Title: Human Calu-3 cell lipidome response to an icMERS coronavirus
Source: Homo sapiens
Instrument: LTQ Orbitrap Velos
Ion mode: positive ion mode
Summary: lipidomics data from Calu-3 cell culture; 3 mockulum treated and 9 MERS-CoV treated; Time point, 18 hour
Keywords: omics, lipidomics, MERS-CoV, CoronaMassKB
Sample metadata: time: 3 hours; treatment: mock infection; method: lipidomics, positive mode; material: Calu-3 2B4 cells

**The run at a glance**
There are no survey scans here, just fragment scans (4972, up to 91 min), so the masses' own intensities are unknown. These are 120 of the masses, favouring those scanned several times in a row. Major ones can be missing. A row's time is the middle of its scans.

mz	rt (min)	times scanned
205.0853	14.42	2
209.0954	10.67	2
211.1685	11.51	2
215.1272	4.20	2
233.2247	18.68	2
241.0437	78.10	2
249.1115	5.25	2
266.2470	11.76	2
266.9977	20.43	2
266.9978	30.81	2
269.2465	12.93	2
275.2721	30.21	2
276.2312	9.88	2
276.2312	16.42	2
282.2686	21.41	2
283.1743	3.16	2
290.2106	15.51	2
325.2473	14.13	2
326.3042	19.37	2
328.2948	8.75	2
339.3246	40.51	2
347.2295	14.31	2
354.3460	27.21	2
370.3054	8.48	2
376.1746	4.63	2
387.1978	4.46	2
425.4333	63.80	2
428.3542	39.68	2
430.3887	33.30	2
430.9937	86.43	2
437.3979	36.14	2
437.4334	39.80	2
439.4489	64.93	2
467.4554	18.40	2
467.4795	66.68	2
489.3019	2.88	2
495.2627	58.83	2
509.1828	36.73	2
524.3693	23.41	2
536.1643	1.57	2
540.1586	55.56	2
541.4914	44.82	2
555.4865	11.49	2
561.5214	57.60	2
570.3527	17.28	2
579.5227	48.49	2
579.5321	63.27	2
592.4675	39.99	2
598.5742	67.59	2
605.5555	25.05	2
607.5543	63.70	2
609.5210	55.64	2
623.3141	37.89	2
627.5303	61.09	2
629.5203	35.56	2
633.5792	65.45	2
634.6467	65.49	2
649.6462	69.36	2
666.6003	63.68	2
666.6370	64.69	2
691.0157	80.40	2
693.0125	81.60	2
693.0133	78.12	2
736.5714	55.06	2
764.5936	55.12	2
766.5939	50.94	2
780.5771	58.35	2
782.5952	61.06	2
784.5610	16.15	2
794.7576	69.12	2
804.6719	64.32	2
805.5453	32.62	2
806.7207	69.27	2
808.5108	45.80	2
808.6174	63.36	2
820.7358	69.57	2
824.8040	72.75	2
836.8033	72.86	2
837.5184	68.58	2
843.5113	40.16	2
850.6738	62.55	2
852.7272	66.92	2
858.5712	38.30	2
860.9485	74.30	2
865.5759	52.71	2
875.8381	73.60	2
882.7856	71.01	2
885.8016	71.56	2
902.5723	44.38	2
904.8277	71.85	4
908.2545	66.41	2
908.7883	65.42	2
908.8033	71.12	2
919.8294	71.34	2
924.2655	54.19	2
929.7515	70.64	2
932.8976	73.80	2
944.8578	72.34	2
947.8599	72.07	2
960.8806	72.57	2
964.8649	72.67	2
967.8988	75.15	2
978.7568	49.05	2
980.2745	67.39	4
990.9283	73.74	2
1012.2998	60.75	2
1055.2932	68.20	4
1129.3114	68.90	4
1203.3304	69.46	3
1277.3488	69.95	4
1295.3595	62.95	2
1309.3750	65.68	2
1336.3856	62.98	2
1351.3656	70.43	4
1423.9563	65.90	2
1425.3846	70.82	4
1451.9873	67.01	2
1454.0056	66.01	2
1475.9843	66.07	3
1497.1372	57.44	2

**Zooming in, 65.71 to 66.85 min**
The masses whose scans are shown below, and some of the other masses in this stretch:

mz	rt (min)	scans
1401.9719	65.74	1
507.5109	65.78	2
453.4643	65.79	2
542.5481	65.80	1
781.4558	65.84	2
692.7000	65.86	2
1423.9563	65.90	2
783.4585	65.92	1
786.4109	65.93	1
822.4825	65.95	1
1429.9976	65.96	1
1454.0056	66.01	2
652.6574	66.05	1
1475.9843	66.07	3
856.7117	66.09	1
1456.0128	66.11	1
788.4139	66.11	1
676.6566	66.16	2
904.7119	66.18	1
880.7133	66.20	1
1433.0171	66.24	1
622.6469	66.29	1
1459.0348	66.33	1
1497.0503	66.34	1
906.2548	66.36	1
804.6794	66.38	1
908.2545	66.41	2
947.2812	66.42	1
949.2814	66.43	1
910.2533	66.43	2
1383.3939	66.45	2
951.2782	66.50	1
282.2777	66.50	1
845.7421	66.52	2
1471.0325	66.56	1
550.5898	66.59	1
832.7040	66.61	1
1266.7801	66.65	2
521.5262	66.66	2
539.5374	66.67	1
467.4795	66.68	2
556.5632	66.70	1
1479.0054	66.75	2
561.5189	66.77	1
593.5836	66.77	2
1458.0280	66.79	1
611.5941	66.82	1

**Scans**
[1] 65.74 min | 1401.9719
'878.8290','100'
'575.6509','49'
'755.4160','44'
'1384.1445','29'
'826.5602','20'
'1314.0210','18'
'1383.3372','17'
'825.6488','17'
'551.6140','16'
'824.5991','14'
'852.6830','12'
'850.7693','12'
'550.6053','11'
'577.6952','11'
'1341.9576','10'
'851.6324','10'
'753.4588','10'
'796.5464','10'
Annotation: Tentative composition C77H143O17P2+. Another ion of the same compound would help confirm this. Some main peaks are unassigned, so the spectrum may be mixed.

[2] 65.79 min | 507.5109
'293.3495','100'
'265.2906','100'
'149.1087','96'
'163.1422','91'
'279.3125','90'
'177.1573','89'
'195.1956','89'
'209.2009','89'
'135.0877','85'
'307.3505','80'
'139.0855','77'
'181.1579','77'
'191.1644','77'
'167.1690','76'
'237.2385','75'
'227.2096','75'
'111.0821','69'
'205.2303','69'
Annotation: Tentative composition C34H67O2+. A better scan would help confirm this.

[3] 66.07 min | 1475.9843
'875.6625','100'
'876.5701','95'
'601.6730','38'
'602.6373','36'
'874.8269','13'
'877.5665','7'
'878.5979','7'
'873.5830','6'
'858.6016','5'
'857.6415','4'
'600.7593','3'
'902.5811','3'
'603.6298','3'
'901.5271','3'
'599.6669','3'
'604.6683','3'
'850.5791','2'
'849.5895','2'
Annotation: Tentative composition C81H146NaO17P2+. A better scan would help confirm this. Some main peaks are unassigned, so the spectrum may be mixed.

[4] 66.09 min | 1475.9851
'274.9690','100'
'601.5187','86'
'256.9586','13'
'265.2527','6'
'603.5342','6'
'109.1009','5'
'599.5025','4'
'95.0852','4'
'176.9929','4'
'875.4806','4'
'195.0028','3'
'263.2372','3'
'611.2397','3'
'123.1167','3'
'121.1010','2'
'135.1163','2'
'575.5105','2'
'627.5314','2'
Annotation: Tentative composition C81H146NaO17P2+. Likely class: Glycerophospholipids.
Fragment ions: 95.0852 C7H11+ | 109.1009 C8H13+ | 176.9929 C3H7NaO5P+ | 256.9586 C3H8NaO8P2+ | 265.2527 C18H33O+ | 274.9690 C3H10NaO9P2+

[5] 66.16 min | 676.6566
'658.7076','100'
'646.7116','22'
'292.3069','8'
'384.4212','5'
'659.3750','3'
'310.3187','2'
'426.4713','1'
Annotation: Reads as inorganic or metal-containing ion. A better scan would help confirm this.

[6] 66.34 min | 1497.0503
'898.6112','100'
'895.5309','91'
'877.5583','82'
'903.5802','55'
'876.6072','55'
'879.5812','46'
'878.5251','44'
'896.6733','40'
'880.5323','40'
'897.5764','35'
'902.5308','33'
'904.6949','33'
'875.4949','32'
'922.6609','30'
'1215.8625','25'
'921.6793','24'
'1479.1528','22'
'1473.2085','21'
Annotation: Tentative composition C83H152NO17P2+. A better scan would help confirm this. Some main peaks are unassigned, so the spectrum may be mixed.

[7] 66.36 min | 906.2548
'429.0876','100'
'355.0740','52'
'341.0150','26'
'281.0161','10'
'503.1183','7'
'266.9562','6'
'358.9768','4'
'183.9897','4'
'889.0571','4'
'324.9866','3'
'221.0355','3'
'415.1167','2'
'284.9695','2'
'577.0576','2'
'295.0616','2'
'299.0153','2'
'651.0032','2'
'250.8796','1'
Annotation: Reads as siloxane background ion.

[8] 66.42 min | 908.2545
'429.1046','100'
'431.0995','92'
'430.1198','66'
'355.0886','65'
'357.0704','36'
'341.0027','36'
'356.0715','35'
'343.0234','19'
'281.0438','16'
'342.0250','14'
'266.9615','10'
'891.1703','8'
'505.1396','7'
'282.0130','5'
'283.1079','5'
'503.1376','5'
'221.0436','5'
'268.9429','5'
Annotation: Reads as siloxane background ion. A better scan would help confirm this.

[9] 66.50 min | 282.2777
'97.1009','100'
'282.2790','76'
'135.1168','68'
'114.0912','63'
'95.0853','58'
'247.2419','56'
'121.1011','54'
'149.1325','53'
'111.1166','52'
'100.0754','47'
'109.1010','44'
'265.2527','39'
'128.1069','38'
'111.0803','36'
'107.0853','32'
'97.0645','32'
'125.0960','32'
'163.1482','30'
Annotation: A weak lead: FA 18:1 amide, C18H35NO, [M+H]+.
Fragment ions: 95.0853 C7H11+ loss of C11H25NO | 97.0645 C6H9O+ loss of C12H27N | 97.1009 C7H13+ loss of C11H23NO | 100.0754 C5H10NO+ loss of C13H26 | 107.0853 C8H11+ | 109.1010 C8H13+ loss of C10H23NO | 111.0803 C7H11O+ loss of C11H25N | 111.1166 C8H15+ loss of C10H21NO | 114.0912 C6H12NO+ loss of C12H24 | 121.1011 C9H13+ | 125.0960 C8H13O+ loss of C10H23N | 128.1069 C7H14NO+ loss of C11H22 | 135.1168 C10H15+ | 149.1325 C11H17+ | 247.2419 C18H31+ loss of H2O + NH3 | 265.2527 C18H33O+ loss of NH3 | 282.2790 C18H36NO+ precursor

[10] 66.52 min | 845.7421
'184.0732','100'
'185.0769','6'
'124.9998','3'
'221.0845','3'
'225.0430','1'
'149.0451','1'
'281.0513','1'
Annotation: Fragments are those of a sphingomyelin. Mass fits SM 44:0;O2, C49H101N2O6P, as [M+H]+.
Fragment ions: 184.0732 C5H15NO4P+

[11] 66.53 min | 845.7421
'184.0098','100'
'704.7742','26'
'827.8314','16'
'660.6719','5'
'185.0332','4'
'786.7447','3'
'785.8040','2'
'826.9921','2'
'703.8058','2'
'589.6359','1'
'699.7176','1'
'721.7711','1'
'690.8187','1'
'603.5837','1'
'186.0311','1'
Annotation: Tentative composition C49H102N2O6P+. A better scan would help confirm this.

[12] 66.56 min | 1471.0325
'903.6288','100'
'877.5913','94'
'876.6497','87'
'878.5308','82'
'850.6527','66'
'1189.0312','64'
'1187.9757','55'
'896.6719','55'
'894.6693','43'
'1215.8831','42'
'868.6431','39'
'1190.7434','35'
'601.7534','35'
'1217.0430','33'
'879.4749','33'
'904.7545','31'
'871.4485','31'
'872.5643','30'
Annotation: Tentative composition C81H150NO17P2+. Some main peaks are unassigned, so the spectrum may be mixed.

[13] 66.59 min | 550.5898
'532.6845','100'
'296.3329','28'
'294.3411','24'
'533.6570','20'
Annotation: Reads as inorganic or metal-containing ion.

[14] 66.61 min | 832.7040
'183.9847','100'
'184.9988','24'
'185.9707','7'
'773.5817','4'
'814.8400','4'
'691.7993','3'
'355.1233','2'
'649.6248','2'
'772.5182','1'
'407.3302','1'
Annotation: Tentative composition C48H97NO7P+. The selected precursor is its M+2 isotope peak.

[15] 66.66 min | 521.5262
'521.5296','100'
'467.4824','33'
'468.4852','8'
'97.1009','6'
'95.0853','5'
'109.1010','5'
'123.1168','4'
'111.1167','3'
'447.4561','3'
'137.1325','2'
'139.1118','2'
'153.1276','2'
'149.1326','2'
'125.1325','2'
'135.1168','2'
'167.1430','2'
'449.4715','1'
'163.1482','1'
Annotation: Formula candidates: C35H69O2+ 0.77. If C35H69O2+: fragments: 467.4824 C31H63O2+, 449.4715 C31H61O+, 447.4561 C31H59O+, 167.1430 C11H19O+, 163.1482 C12H19+, 153.1276 C10H17O+, 149.1326 C11H17+, 139.1118 C9H15O+, 137.1325 C10H17+, 135.1168 C10H15+, 125.1325 C9H17+, 123.1168 C9H15+, 111.1167 C8H15+, 109.1010 C8H13+, 97.1009 C7H13+, 95.0853 C7H11+.

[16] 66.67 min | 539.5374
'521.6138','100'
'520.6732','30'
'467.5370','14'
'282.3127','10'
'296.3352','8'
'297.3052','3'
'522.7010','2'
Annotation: Reads as inorganic or metal-containing ion.

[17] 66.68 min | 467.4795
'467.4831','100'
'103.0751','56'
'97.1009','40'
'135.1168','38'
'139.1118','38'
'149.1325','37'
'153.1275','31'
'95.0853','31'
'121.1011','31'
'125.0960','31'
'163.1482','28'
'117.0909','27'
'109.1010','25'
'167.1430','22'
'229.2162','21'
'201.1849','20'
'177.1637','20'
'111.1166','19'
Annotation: Likely formula C31H62O2 ([M+H]+, ion C31H63O2+).
Fragment ions: 95.0853 C7H11+ | 97.1009 C7H13+ | 103.0751 C5H11O2+ | 109.1010 C8H13+ | 111.1166 C8H15+ | 117.0909 C6H13O2+ | 121.1011 C9H13+ | 125.0960 C8H13O+ | 135.1168 C10H15+ | 139.1118 C9H15O+ | 149.1325 C11H17+ | 153.1275 C10H17O+ | 163.1482 C12H19+ | 167.1430 C11H19O+ | 177.1637 C13H21+ | 201.1849 C12H25O2+ | 229.2162 C14H29O2+ | 467.4831 C31H63O2+ precursor
Ranked candidates for C31H62O2 [M+H]+: Methyl triacontanoate, CCCCCCCCCCCCCCCCCCCCCCCCCCCCCC(=O)OC (0.12) | something else (0.88)

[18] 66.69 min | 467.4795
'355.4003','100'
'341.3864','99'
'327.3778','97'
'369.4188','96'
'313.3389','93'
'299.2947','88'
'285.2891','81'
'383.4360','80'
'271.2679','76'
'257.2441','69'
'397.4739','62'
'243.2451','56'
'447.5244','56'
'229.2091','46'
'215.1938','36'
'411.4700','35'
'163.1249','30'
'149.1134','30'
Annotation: Tentative composition C31H63O2+. A better scan would help confirm this. Some main peaks are unassigned, so the spectrum may be mixed.

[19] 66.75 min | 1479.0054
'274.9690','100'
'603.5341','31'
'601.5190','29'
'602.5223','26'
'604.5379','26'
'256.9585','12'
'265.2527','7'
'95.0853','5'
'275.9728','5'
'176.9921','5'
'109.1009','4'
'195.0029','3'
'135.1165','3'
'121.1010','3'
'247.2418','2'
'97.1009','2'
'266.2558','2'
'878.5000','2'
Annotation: A weak lead: CL 72:5, C81H148O17P2, [M+Na]+. The selected precursor is its M+1 isotope peak.

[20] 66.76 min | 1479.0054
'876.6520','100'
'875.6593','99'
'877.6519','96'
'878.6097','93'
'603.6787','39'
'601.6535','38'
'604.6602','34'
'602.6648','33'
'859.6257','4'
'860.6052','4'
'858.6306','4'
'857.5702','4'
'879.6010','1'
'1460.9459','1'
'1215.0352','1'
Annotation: Tentative composition C81H148NaO17P2+. The selected precursor is its M+1 isotope peak.

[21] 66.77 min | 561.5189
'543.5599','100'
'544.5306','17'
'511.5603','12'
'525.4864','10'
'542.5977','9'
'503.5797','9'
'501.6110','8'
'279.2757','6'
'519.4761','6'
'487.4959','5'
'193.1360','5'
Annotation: Reads as inorganic or metal-containing ion.

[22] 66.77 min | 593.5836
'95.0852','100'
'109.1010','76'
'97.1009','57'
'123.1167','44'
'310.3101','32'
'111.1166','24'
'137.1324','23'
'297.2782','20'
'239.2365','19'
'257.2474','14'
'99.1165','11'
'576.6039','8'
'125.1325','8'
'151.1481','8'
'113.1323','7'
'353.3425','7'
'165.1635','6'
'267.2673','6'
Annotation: Tentative composition C39H77O3+. A better scan would help confirm this.
Fragment ions: 95.0852 C7H11+ | 97.1009 C7H13+ | 99.1165 C7H15+ | 109.1010 C8H13+ | 111.1166 C8H15+ | 113.1323 C8H17+ | 123.1167 C9H15+ | 125.1325 C9H17+ | 137.1324 C10H17+ | 151.1481 C11H19+ | 165.1635 C12H21+ | 239.2365 C16H31O+ | 257.2474 C16H33O2+ | 267.2673 C18H35O+ | 297.2782 C19H37O2+ | 353.3425 C23H45O2+

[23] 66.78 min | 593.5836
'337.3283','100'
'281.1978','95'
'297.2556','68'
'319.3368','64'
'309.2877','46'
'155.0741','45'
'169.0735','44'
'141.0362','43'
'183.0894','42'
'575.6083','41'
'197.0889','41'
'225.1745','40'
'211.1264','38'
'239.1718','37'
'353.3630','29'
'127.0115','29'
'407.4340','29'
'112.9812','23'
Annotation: Tentative composition C39H77O3+. A better scan would help confirm this. Some main peaks are unassigned, so the spectrum may be mixed.

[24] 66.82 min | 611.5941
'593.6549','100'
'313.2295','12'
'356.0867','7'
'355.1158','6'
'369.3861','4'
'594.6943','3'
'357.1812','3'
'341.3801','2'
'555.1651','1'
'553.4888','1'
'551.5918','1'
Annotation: Composition C39H79O4+; not identified further. A better scan would help confirm this. Some main peaks are unassigned, so the spectrum may be mixed.

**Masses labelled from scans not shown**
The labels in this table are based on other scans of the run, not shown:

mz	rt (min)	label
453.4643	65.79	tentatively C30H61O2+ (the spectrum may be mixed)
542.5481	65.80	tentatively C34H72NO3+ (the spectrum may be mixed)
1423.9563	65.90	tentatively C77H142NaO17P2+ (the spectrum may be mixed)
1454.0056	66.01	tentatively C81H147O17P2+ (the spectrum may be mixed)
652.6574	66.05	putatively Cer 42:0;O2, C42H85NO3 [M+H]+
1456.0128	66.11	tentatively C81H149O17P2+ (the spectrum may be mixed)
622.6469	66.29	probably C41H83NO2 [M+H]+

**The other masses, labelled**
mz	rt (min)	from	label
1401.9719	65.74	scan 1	tentatively C77H143O17P2+ (the spectrum may be mixed)
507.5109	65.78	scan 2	tentatively C34H67O2+
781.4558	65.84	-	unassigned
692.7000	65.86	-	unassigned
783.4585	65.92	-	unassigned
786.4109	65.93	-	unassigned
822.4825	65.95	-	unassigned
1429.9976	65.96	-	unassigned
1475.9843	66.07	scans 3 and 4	tentatively C81H146NaO17P2+ (the spectrum may be mixed)
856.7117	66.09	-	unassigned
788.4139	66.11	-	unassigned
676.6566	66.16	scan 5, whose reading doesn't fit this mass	unassigned
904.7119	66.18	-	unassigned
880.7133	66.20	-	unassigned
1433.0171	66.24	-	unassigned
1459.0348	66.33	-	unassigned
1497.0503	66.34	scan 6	tentatively C83H152NO17P2+ (the spectrum may be mixed)
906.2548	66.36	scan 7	probably a siloxane background ion
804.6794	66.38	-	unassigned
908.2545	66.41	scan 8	probably a siloxane background ion
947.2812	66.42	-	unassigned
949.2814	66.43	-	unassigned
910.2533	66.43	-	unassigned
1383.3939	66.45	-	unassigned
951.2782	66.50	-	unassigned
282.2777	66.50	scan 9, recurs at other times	tentatively FA 18:1 amide, C18H35NO [M+H]+, usually a lab contaminant (perhaps background, or a peak's tail)
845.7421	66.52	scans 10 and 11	SM 44:0;O2, C49H101N2O6P [M+H]+
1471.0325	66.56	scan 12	tentatively C81H150NO17P2+ (the spectrum may be mixed)
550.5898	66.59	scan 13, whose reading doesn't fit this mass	unassigned
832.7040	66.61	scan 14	perhaps an isotope peak of C48H97NO7P+
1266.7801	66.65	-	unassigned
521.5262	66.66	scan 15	unassigned
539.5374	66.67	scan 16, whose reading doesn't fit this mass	unassigned
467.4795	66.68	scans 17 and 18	probably C31H62O2 [M+H]+
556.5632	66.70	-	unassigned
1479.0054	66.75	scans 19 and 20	perhaps an isotope peak of C81H148NaO17P2+
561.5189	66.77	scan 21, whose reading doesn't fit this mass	unassigned
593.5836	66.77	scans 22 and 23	tentatively C39H77O3+
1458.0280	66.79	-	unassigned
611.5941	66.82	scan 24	probably C39H79O4+ (the spectrum may be mixed)